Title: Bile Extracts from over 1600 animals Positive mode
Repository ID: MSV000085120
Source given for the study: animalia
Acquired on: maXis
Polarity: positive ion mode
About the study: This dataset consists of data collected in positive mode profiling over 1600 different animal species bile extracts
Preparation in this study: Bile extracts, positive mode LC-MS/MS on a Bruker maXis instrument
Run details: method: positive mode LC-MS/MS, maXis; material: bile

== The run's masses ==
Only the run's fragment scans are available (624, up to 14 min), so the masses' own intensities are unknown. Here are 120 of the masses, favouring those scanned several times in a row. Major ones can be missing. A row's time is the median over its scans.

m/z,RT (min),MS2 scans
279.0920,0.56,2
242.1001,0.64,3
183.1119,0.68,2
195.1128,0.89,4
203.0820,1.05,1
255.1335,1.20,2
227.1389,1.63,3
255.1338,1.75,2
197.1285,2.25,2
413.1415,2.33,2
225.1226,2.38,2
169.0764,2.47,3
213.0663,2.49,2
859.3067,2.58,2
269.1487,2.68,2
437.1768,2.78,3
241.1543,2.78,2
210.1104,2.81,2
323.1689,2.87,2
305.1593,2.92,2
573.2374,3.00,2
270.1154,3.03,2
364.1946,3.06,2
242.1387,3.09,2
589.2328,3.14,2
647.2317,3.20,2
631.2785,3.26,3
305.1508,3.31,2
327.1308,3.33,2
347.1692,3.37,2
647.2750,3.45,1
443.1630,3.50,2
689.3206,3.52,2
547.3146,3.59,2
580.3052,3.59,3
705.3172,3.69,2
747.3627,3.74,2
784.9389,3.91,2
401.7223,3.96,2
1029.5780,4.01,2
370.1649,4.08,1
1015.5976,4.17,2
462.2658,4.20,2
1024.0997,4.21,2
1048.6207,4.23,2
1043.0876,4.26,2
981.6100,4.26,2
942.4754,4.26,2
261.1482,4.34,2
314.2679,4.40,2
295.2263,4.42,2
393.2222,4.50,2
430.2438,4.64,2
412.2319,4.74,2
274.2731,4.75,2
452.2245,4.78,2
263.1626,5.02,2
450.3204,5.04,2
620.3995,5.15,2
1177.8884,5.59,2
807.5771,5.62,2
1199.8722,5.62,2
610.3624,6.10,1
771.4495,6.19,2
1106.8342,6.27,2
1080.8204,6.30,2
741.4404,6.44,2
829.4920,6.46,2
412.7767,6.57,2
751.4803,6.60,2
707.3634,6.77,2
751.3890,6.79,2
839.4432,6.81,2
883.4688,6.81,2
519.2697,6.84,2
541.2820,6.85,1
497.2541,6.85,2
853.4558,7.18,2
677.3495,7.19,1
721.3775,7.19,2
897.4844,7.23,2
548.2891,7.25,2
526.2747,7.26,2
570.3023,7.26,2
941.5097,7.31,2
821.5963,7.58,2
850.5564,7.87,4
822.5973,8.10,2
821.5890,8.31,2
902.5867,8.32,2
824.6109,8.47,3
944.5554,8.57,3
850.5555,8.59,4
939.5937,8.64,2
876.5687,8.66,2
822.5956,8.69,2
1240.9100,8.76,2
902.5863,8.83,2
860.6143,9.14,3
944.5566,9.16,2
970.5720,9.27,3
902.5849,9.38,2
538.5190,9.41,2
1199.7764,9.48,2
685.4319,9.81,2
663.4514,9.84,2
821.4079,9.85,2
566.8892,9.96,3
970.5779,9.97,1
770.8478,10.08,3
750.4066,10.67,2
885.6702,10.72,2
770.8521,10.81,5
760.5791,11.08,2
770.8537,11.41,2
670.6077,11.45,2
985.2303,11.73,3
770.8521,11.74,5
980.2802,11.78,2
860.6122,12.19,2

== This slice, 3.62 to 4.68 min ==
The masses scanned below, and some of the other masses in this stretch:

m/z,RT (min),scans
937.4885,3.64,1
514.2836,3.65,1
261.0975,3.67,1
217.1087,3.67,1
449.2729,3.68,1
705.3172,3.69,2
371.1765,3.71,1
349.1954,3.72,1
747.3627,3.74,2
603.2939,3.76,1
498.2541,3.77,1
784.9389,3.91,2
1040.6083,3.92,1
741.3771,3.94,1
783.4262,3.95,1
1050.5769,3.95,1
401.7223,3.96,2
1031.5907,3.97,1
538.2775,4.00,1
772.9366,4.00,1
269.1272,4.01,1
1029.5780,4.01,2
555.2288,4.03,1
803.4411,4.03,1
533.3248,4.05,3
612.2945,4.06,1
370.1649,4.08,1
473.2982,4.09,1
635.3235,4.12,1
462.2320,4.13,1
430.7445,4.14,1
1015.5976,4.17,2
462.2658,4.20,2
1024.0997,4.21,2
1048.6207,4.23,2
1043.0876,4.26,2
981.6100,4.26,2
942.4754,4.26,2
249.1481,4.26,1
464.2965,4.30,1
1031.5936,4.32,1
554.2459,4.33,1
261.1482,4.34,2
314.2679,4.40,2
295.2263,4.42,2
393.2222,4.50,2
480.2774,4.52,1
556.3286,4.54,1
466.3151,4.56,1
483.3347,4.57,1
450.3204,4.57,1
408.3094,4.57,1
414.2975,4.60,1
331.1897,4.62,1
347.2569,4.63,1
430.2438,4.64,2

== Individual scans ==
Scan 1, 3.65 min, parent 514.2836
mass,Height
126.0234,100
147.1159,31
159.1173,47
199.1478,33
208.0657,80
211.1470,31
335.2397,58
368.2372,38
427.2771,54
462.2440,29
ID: C26H44NO7S+; most likely C26H43NO7S as [M+H]+. No structure assigned. Likely class: Steroids and steroid derivatives.
Peaks:
- 211.1470: C16H19+
- 208.0657: C7H14NO4S+
- 199.1478: C15H19+
- 159.1173: C12H15+
- 147.1159: C11H15+
- 126.0234: C2H8NO3S+
Possible structures for C26H43NO7S [M+H]+ (probability):
- CC(CCC(=O)NCCS(=O)(=O)O)C1CCC2C3C(=O)C(O)C4CC(O)CCC4(C)C3CCC12C (in silico) 0.06
- CC(CCC(=O)NCCS(=O)(=O)O)C1CCC2C3C(O)C=C4CC(O)CCC4(C)C3CC(O)C12C (in silico) 0.04
- not listed 0.90

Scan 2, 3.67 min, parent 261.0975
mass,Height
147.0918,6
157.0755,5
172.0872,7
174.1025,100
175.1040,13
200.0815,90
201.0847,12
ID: C12H13N4O3+; most likely C12H12N4O3 as [M+H]+. No structure assigned.
Peaks:
- 200.0815: C11H10N3O+ (CH3NO2 lost)
- 174.1025: C10H12N3+ (C2HNO3 lost)
- 172.0872: C10H10N3+ (C2H3NO3 lost)
- 157.0755: C10H9N2+ (C2H4N2O3 lost)
- 147.0918: C9H11N2+ (C3H2N2O3 lost)

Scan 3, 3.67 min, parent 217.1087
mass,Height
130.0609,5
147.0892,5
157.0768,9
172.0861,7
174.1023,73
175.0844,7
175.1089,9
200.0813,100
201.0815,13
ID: C11H13N4O+; most likely C11H12N4O as [M+H]+. No structure assigned.
Peaks:
- 200.0813: C11H10N3O+ (NH3 lost)
- 174.1023: C10H12N3+ (HNCO lost)
- 172.0861: C10H10N3+ (CH3NO lost)
- 157.0768: C10H9N2+ (CH4N2O lost)

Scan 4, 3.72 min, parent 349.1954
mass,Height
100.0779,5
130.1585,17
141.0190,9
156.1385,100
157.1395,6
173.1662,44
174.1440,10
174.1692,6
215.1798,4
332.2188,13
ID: Mass differences fit C6H8O6 to 173.1662. Fragments with one fitting formula: 173.1662 C9H21N2O+, 130.1585 C8H20N+. No formula scored well. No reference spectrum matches.

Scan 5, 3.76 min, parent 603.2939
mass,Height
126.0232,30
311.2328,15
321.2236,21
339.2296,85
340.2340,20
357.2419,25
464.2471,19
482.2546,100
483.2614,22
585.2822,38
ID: Mass differences fit H2O to 585.2822. Ranked ion formulas (unconfirmed): C28H47N2O10S+ 0.09. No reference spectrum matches.

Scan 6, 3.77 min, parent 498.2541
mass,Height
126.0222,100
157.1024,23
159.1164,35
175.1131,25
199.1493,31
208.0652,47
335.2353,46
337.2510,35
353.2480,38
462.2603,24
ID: No formula scored well. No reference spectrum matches.

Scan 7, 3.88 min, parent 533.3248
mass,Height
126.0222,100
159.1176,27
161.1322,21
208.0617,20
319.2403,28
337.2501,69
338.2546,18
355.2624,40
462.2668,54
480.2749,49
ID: Tentatively taurohyocholic acid, CC(CCC(=O)NCCS(=O)(=O)O)C1CCC2C3C(O)C(O)C4CC(O)CCC4(C)C3CCC12C (C26H45NO7S, [M+NH4]+). Likely class: Steroids and steroid derivatives.
Peaks:
- 480.2749: C26H42NO5S+ (2 H2O + NH3 lost)
- 462.2668: C26H40NO4S+
- 208.0617: C10H10NO4+
- 161.1322: C12H17+
- 159.1176: C12H15+
- 126.0222: C2H8NO3S+
Possible structures for C26H45NO7S [M+NH4]+ (probability):
- taurohyocholic acid, CC(CCC(=O)NCCS(=O)(=O)O)C1CCC2C3C(O)C(O)C4CC(O)CCC4(C)C3CCC12C 0.68
- CC(CCC(=O)NCCS(=O)(=O)O)C1CCC2C3(O)CCC4CC(O)CCC4(C)C3CC(O)C12C 0.05
- not listed 0.27

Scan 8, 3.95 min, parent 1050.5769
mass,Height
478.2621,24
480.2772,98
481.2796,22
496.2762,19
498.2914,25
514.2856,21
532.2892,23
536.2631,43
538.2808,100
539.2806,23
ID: Best ion formula, uncertain: C52H92NO16S2+. This ion alone may not settle the call.

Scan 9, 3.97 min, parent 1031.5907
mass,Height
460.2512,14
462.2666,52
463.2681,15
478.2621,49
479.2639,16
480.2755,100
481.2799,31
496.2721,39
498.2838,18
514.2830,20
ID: Composition C52H91N2O14S2+; not identified further. Likely class: Steroids and steroid derivatives.

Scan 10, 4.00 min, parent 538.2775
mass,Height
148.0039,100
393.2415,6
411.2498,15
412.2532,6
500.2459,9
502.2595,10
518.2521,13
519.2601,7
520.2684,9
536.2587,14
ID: Comes out with scan 7, and the two masses fit one molecule, C26H45NO7S, as [M+NH4]+ there and [M+Na]+ here. So this ion is probably C26H45NNaO7S+.
Peaks:
- 520.2684: C26H43NNaO6S+ (H2O lost)
Possible structures for C26H45NO7S [M+Na]+ (probability):
- taurohyocholic acid, CC(CCC(=O)NCCS(=O)(=O)O)C1CCC2C3C(O)C(O)C4CC(O)CCC4(C)C3CCC12C 0.16
- Taurocholic acid, CC(CCC(=O)NCCS(=O)(=O)O)C1CCC2C3C(O)CC4CC(O)CCC4(C)C3CC(O)C12C 0.12
- CC(CCC(=O)NCCS(=O)(=O)O)C1CCC2C3CC(O)C4CC(O)CCC4(C)C3CC(O)C12C 0.04
- CC(CCC(=O)NCCS(=O)(=O)O)C1CCC2C3C(O)CC4CC(O)CCC4(C)C3C(O)CC12C 0.03
- not listed 0.65

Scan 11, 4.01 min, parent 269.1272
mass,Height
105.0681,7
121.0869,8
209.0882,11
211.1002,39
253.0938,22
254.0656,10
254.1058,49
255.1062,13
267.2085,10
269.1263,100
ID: Best ion formula, uncertain: C16H17N2O2+.

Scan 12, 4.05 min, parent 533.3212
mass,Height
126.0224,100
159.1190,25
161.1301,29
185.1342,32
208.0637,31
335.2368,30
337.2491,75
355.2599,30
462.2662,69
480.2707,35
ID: C26H49N2O7S+; most likely C26H45NO7S as [M+NH4]+. No structure assigned. Likely class: Steroids and steroid derivatives.
Peaks:
- 462.2662: C26H40NO4S+
- 208.0637: C7H14NO4S+
- 159.1190: C9H19S+
- 126.0224: C2H8NO3S+
Possible structures for C26H45NO7S [M+NH4]+ (probability):
- taurohyocholic acid, CC(CCC(=O)NCCS(=O)(=O)O)C1CCC2C3C(O)C(O)C4CC(O)CCC4(C)C3CCC12C 0.07
- CC(CCC(=O)NCCS(=O)(=O)O)C1CCC2C3(O)CCC4CC(O)CCC4(C)C3CC(O)C12C 0.04
- Taurocholic acid, CC(CCC(=O)NCCS(=O)(=O)O)C1CCC2C3C(O)CC4CC(O)CCC4(C)C3CC(O)C12C 0.03
- not listed 0.86

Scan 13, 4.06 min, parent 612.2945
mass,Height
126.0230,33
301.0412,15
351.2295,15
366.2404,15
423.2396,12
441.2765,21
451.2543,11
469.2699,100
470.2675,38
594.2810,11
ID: Ranked ion formulas (unconfirmed): C30H47NO10P+ 0.40. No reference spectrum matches.

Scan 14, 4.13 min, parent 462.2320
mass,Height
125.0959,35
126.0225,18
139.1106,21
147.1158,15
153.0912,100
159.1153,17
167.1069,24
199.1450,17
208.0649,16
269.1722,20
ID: No formula scored well. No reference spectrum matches.

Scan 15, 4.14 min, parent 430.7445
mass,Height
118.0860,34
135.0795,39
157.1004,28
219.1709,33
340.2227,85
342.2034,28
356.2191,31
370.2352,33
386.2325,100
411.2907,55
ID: Fragments with one fitting formula: 118.0860 C5H12NO2+. No formula scored well. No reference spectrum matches.

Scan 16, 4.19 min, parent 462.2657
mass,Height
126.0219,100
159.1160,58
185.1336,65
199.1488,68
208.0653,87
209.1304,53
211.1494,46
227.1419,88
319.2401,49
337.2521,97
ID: Level 3: related to the [M+H-2H2O]+ ion of Taurodeoxycholic acid, CC(CCC(=O)NCCS(=O)(=O)O)C1CCC2C3CCC4CC(O)CCC4(C)C3CC(O)C12C, with -H2 (-2.0157 Da). That gives C26H40NO4S+. The scaffold is a hypothesis.
Peaks:
- 337.2521: C24H33O+ (C2H7NO3S lost)
- 319.2401: C24H31+
- 227.1419: C16H19O+
- 211.1494: C16H19+
- 208.0653: C7H14NO4S+
- 199.1488: C15H19+
- 185.1336: C14H17+
- 159.1160: C12H15+
- 126.0219: C2H8NO3S+

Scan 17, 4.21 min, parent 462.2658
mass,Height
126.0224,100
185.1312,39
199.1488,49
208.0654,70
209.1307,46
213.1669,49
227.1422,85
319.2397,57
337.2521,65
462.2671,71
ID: Best ion formula, uncertain: C26H40NO4S+.
Peaks:
- 462.2671: C26H40NO4S+ precursor
- 337.2521: C24H33O+ (C2H7NO3S lost)
- 319.2397: C24H31+
- 227.1422: C16H19O+
- 213.1669: C13H25S+
- 209.1307: C16H17+
- 208.0654: C7H14NO4S+
- 199.1488: C15H19+
- 185.1312: C14H17+
- 126.0224: C2H8NO3S+

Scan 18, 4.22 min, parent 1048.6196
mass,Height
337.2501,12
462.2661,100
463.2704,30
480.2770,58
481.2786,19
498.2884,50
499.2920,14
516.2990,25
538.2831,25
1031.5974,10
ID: Composition C52H94N3O14S2+; not identified further. This ion alone may not settle the call.
Peaks:
- 1031.5974: C52H91N2O14S2+ (NH3 lost)

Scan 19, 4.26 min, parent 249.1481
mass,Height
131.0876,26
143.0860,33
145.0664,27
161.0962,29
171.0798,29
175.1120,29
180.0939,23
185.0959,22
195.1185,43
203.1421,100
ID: C15H21O3+; most likely C15H20O3 as [M+H]+. No structure assigned.
Peaks:
- 203.1421: C14H19O+ (CH2O2 lost)
- 195.1185: C15H15+ (3 H2O lost)
- 185.0959: C13H13O+
- 175.1120: C12H15O+ (C3H6O2 lost)
- 171.0798: C12H11O+
- 161.0962: C11H13O+ (C4H8O2 lost)
- 143.0860: C11H11+ (C4H10O3 lost)

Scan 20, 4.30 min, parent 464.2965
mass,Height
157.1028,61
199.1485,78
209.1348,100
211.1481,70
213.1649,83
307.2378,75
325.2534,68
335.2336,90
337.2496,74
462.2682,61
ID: C26H42NO6+; most likely C26H41NO6 as [M+H]+. No structure assigned. Likely class: Steroids and steroid derivatives. This scan alone may not settle the call.
Peaks:
- 337.2496: C24H33O+
- 325.2534: C23H33O+ (C3H9NO5 lost)
- 213.1649: C16H21+
- 211.1481: C16H19+
- 199.1485: C15H19+
Possible structures for C26H41NO6 [M+H]+ (probability):
- 7-oxo-glycodeoxycholate, CC(CCC(=O)NCC(=O)O)C1CCC2C3C(=O)CC4CC(O)CCC4(C)C3CC(O)C12C 0.44
- not listed 0.56

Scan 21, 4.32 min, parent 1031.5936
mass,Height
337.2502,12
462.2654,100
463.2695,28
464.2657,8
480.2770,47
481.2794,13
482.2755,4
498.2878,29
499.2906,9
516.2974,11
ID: Composition C52H91N2O14S2+; not identified further. Likely class: Steroids and steroid derivatives.

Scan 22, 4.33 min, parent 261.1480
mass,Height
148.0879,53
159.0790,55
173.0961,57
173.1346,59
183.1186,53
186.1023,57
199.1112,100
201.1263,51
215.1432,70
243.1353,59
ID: C16H21O3+; most likely C16H20O3 as [M+H]+. No structure assigned.
Peaks:
- 215.1432: C15H19O+ (CH2O2 lost)
- 201.1263: C14H17O+ (C2H4O2 lost)
- 199.1112: C14H15O+ (C2H6O2 lost)
- 173.0961: C12H13O+ (C4H8O2 lost)
- 159.0790: C11H11O+ (C5H10O2 lost)
Possible structures (probability):
- CC(O)C=CC1C=CC(=O)C1=CCCCCCC(=O)O as [M+H-H2O]+ 0.07
- CC=CCC1C=CC(=O)C1=CCC1CCCC(=O)O1 as [M+H]+ 0.05
- not listed 0.88

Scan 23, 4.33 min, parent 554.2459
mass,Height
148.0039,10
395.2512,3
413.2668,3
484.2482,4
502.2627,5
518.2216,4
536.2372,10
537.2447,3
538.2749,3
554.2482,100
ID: Best ion formula, uncertain: C29H36N3O8+. This scan alone may not settle the call.
Peaks:
- 554.2482: C29H36N3O8+ precursor
- 536.2372: C29H34N3O7+ (H2O lost)
- 484.2482: C26H34N3O6+ (C3H2O2 lost)
- 395.2512: C28H31N2+ (CH5NO8 lost)

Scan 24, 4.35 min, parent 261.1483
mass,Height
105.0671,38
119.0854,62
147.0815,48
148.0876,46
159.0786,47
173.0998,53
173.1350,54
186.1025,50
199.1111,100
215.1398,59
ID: C16H21O3+; most likely C16H20O3 as [M+H]+. No structure assigned. This scan alone may not settle the call.
Peaks:
- 199.1111: C14H15O+ (C2H6O2 lost)
- 147.0815: C10H11O+ (C6H10O2 lost)
- 119.0854: C9H11+ (C7H10O3 lost)
Possible structures (probability):
- CC(O)C=CC1C=CC(=O)C1=CCCCCCC(=O)O as [M+H-H2O]+ 0.06
- CC=CCC1C=CC(=O)C1=CCC1CCCC(=O)O1 as [M+H]+ 0.04
- not listed 0.90

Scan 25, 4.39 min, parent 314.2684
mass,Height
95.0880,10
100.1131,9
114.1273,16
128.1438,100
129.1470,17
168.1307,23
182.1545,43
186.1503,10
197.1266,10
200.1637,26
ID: Best ion formula, uncertain: C18H36NO3+.
Peaks:
- 200.1637: C11H22NO2+ (C7H14O lost)
- 186.1503: C10H20NO2+ (C8H16O lost)
- 182.1545: C11H20NO+ (C7H16O2 lost)
- 128.1438: C8H18N+ (C10H18O3 lost)
- 114.1273: C7H16N+
- 100.1131: C6H14N+

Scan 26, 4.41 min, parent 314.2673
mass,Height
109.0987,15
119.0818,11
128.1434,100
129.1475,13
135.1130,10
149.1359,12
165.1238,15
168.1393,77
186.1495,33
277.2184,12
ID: Best ion formula, uncertain: C18H36NO3+.
Peaks:
- 186.1495: C10H20NO2+ (C8H16O lost)
- 168.1393: C10H18NO+ (C8H18O2 lost)
- 128.1434: C8H18N+ (C10H18O3 lost)

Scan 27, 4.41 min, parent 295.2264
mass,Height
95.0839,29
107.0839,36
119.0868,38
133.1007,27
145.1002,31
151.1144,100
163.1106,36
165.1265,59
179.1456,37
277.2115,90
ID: Composition C18H31O3+; not identified further. This scan alone may not settle the call.

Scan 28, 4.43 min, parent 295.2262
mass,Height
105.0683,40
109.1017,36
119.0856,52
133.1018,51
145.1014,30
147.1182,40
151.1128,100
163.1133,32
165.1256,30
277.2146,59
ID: Composition C18H31O3+; not identified further.
Peaks:
- 277.2146: C18H29O2+ (H2O lost)
- 151.1128: C10H15O+ (C8H16O2 lost)
- 147.1182: C11H15+ (C7H16O3 lost)
- 145.1014: C11H13+
- 133.1018: C10H13+ (C8H18O3 lost)
- 119.0856: C9H11+ (C9H20O3 lost)
- 109.1017: C8H13+ (C10H18O3 lost)
- 105.0683: C8H9+ (C10H22O3 lost)

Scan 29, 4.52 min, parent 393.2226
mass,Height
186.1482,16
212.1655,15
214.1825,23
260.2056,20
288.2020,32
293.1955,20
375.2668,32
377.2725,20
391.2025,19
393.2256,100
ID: No formula scored well. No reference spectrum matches.

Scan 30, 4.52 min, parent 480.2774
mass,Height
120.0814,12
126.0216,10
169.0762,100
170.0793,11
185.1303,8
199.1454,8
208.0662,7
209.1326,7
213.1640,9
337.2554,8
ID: Best ion formula, uncertain: C26H42NO5S+.

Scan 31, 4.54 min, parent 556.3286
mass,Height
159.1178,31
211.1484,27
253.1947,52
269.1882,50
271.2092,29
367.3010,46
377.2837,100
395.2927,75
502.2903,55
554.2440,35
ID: C29H50NO7S+; most likely C29H49NO7S as [M+H]+. No structure assigned. Likely class: Steroids and steroid derivatives.
Peaks:
- 395.2927: C27H39O2+
- 271.2092: C16H31OS+
- 269.1882: C19H25O+
- 253.1947: C19H25+
- 211.1484: C16H19+
- 159.1178: C12H15+
Possible structures for C29H49NO7S [M+H]+ (probability):
- CC(=CCCC(C)C1CCC2C3C(O)C(O)C4CC(O)CCC4(C)C3CCC12C)C(=O)NCCS(=O)(=O)O (in silico) 0.07
- CC(CCCC(C)C1CCC2C3C(=O)CC4CC(O)CCC4(C)C3CC(O)C12C)C(=O)NCCS(=O)(=O)O (in silico) 0.03
- not listed 0.90

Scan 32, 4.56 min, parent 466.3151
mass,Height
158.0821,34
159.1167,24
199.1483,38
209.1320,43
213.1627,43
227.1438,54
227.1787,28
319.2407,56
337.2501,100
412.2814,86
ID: Neutral formula C26H43NO6 ([M+H]+); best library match glycocholic acid, SMILES OC(=O)CNC(=O)CCC(C)C1CCC2C3C(O)CC4CC(O)CCC4(C)C3CC(O)C12C. (Lipids and lipid-like molecules > Steroids and steroid derivatives).
Peaks:
- 337.2501: C24H33O+
- 319.2407: C24H31+
- 227.1787: C17H23+
- 227.1438: C16H19O+
- 213.1627: C16H21+
- 209.1320: C16H17+
- 199.1483: C15H19+
- 159.1167: C12H15+
- 158.0821: C7H12NO3+ from *C(C)CCC(=O)NCC(=O)O

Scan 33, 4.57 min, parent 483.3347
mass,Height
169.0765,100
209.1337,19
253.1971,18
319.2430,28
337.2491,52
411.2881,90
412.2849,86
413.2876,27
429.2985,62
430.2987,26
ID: Best ion formula, uncertain: C27H47O7+. This scan alone may not settle the call.
Peaks:
- 429.2985: C27H41O4+ (3 H2O lost)
- 411.2881: C27H39O3+
- 319.2430: C24H31+
- 253.1971: C19H25+
- 209.1337: C16H17+

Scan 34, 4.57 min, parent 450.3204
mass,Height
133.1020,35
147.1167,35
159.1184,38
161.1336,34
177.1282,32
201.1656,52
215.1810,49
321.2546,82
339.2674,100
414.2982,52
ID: Neutral formula C26H43NO5 ([M+H]+); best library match Glycoursodeoxycholic acid, SMILES CC(CCC(=O)NCC(=O)O)C1CCC2C3C(O)CC4CC(O)CCC4(C)C3CCC12C. Alternative with the same formula: glycodeoxycholic acid (CC(CCC(=O)NCC(=O)O)C1CCC2C3CCC4CC(O)CCC4(C)C3CC(O)C12C). (Lipids and lipid-like molecules / Steroids and steroid derivatives).
Peaks:
- 414.2982: C26H40NO3+ (2 H2O lost)
- 339.2674: C24H35O+
- 321.2546: C24H33+
- 215.1810: C16H23+
- 201.1656: C15H21+
- 177.1282: C12H17O+
- 161.1336: C12H17+
- 147.1167: C11H15+
- 133.1020: C10H13+

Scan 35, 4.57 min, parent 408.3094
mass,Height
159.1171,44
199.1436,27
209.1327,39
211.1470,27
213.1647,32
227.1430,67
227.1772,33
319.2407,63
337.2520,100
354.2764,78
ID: Composition C24H42NO4+; not identified further. Likely class: Steroids and steroid derivatives.
Peaks:
- 337.2520: C24H33O+
- 319.2407: C24H31+
- 213.1647: C16H21+
- 211.1470: C16H19+
- 209.1327: C16H17+
- 159.1171: C12H15+

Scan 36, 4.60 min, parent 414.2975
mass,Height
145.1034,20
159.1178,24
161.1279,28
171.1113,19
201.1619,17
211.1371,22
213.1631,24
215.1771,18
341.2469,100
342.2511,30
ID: Comes out with scan 34, and the two masses fit one molecule, C26H43NO5, as [M+H]+ there and [M+H-2H2O]+ here. Tentatively Glycoursodeoxycholic acid, CC(CCC(=O)NCC(=O)O)C1CCC2C3C(O)CC4CC(O)CCC4(C)C3CCC12C (C26H43NO5, [M+H-2H2O]+). Likely class: Steroids and steroid derivatives. This scan alone may not settle the call.
Peaks:
- 341.2469: C23H33O2+ (C3H7NO lost)
- 213.1631: C16H21+
- 201.1619: C15H21+
- 159.1178: C12H15+
Possible structures for C26H43NO5 [M+H-2H2O]+ (probability):
- Glycoursodeoxycholic acid, CC(CCC(=O)NCC(=O)O)C1CCC2C3C(O)CC4CC(O)CCC4(C)C3CCC12C 0.60
- Glycohyodeoxycholic acid, CC(CCC(=O)NCC(=O)O)C1CCC2C3CC(O)C4CC(O)CCC4(C)C3CCC12C 0.04
- glycodeoxycholic acid, CC(CCC(=O)NCC(=O)O)C1CCC2C3CCC4CC(O)CCC4(C)C3CC(O)C12C 0.04
- not listed 0.32

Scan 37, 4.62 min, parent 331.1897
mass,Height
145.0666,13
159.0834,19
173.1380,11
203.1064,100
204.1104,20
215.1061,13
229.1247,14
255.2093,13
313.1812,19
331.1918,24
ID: C20H27O4+; most likely C20H26O4 as [M+H]+. No structure assigned. This scan alone may not settle the call.
Peaks:
- 331.1918: C20H27O4+ precursor
- 313.1812: C20H25O3+ (H2O lost)
- 215.1061: C14H15O2+ (C6H12O2 lost)
- 203.1064: C13H15O2+ (C7H12O2 lost)

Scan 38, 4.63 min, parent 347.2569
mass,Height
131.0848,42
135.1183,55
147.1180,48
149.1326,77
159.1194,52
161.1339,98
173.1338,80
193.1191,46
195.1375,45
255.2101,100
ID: Composition C22H35O3+; not identified further. Likely class: Steroids and steroid derivatives.
Peaks:
- 255.2101: C19H27+ (C3H8O3 lost)
- 195.1375: C12H19O2+ (C10H16O lost)
- 173.1338: C13H17+ (C9H18O3 lost)
- 161.1339: C12H17+ (C10H18O3 lost)
- 149.1326: C11H17+ (C11H18O3 lost)
- 147.1180: C11H15+
- 135.1183: C10H15+
- 131.0848: C10H11+
Possible structures (probability):
- CC1C(=O)OC2CC3C4CCC5CC(O)CCC5(C)C4CCC3(C)C21 as [M+H]+ 0.13
- Dinordeoxycholic acid, CC(C(=O)O)C1CCC2C3CCC4CC(O)CCC4(C)C3CC(O)C12C as [M+H-H2O]+ 0.06
- Bis-nor-chenodeoxycholic-acid, CC(C(=O)O)C1CCC2C3C(O)CC4CC(O)CCC4(C)C3CCC12C as [M+H-H2O]+ 0.04
- not listed 0.77

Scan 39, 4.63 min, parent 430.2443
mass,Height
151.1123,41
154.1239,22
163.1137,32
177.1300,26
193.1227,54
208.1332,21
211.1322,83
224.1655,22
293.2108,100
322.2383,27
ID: Fragments with one fitting formula: 154.1239 C9H16NO+. No formula scored well. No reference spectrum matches.

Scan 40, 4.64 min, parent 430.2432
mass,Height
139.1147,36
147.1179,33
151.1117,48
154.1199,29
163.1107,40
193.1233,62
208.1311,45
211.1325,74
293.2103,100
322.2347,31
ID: No formula scored well. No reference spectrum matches.

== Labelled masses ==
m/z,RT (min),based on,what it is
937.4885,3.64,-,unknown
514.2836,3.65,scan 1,probably C26H43NO7S [M+H]+
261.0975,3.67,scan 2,probably C12H12N4O3 [M+H]+
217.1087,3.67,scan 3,probably C11H12N4O [M+H]+
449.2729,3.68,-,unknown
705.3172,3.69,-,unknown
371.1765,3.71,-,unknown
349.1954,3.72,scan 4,unknown
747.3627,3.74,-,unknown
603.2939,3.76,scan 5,unknown
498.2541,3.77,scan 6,unknown
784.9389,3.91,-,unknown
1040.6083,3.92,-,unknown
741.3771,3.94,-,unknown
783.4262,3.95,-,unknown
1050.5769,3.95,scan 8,tentatively C52H92NO16S2+
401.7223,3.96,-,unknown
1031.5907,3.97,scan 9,C52H91N2O14S2+
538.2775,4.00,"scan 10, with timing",probably [M+Na]+ of the molecule that gives 533.3248 (tentatively taurohyocholic acid)
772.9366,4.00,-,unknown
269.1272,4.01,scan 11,tentatively C16H17N2O2+
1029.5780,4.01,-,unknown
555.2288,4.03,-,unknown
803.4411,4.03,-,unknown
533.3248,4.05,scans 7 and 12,"tentatively taurohyocholic acid, C26H45NO7S [M+NH4]+"
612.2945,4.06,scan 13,unknown
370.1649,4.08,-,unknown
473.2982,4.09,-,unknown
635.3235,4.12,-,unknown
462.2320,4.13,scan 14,unknown
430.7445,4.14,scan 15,unknown
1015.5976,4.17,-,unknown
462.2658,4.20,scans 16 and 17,C26H40NO4S+
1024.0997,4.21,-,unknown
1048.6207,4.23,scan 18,probably C52H94N3O14S2+
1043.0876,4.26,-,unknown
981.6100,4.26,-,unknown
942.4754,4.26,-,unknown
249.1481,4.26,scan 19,probably C15H20O3 [M+H]+
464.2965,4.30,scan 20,probably C26H41NO6 [M+H]+
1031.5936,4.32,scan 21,C52H91N2O14S2+
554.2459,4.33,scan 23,tentatively C29H36N3O8+
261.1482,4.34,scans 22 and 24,probably C16H20O3 [M+H]+
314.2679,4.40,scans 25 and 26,tentatively C18H36NO3+
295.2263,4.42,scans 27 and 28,probably C18H31O3+
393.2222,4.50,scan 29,unknown
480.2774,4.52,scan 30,tentatively C26H42NO5S+
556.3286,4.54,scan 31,probably C29H49NO7S [M+H]+
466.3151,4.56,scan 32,"putatively glycocholic acid, C26H43NO6 [M+H]+"
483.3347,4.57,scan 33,tentatively C27H47O7+
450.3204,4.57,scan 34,"putatively Glycoursodeoxycholic acid or an isomer, C26H43NO5 [M+H]+"
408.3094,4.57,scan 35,C24H42NO4+
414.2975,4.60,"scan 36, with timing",probably [M+H-2H2O]+ of the molecule that gives 450.3204 (putatively Glycoursodeoxycholic acid or an isomer)
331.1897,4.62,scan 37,probably C20H26O4 [M+H]+
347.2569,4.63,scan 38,C22H35O3+
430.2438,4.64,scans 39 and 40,unknown

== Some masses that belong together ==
- At 4.05 min, 2 masses probably come from one molecule, tentatively taurohyocholic acid (C26H45NO7S): 533.3248 [M+NH4]+ and 538.2775 [M+Na]+.
- At 4.57 min, 2 masses probably come from one molecule, putatively Glycoursodeoxycholic acid or an isomer (C26H43NO5): 450.3204 [M+H]+ and 414.2975 [M+H-2H2O]+.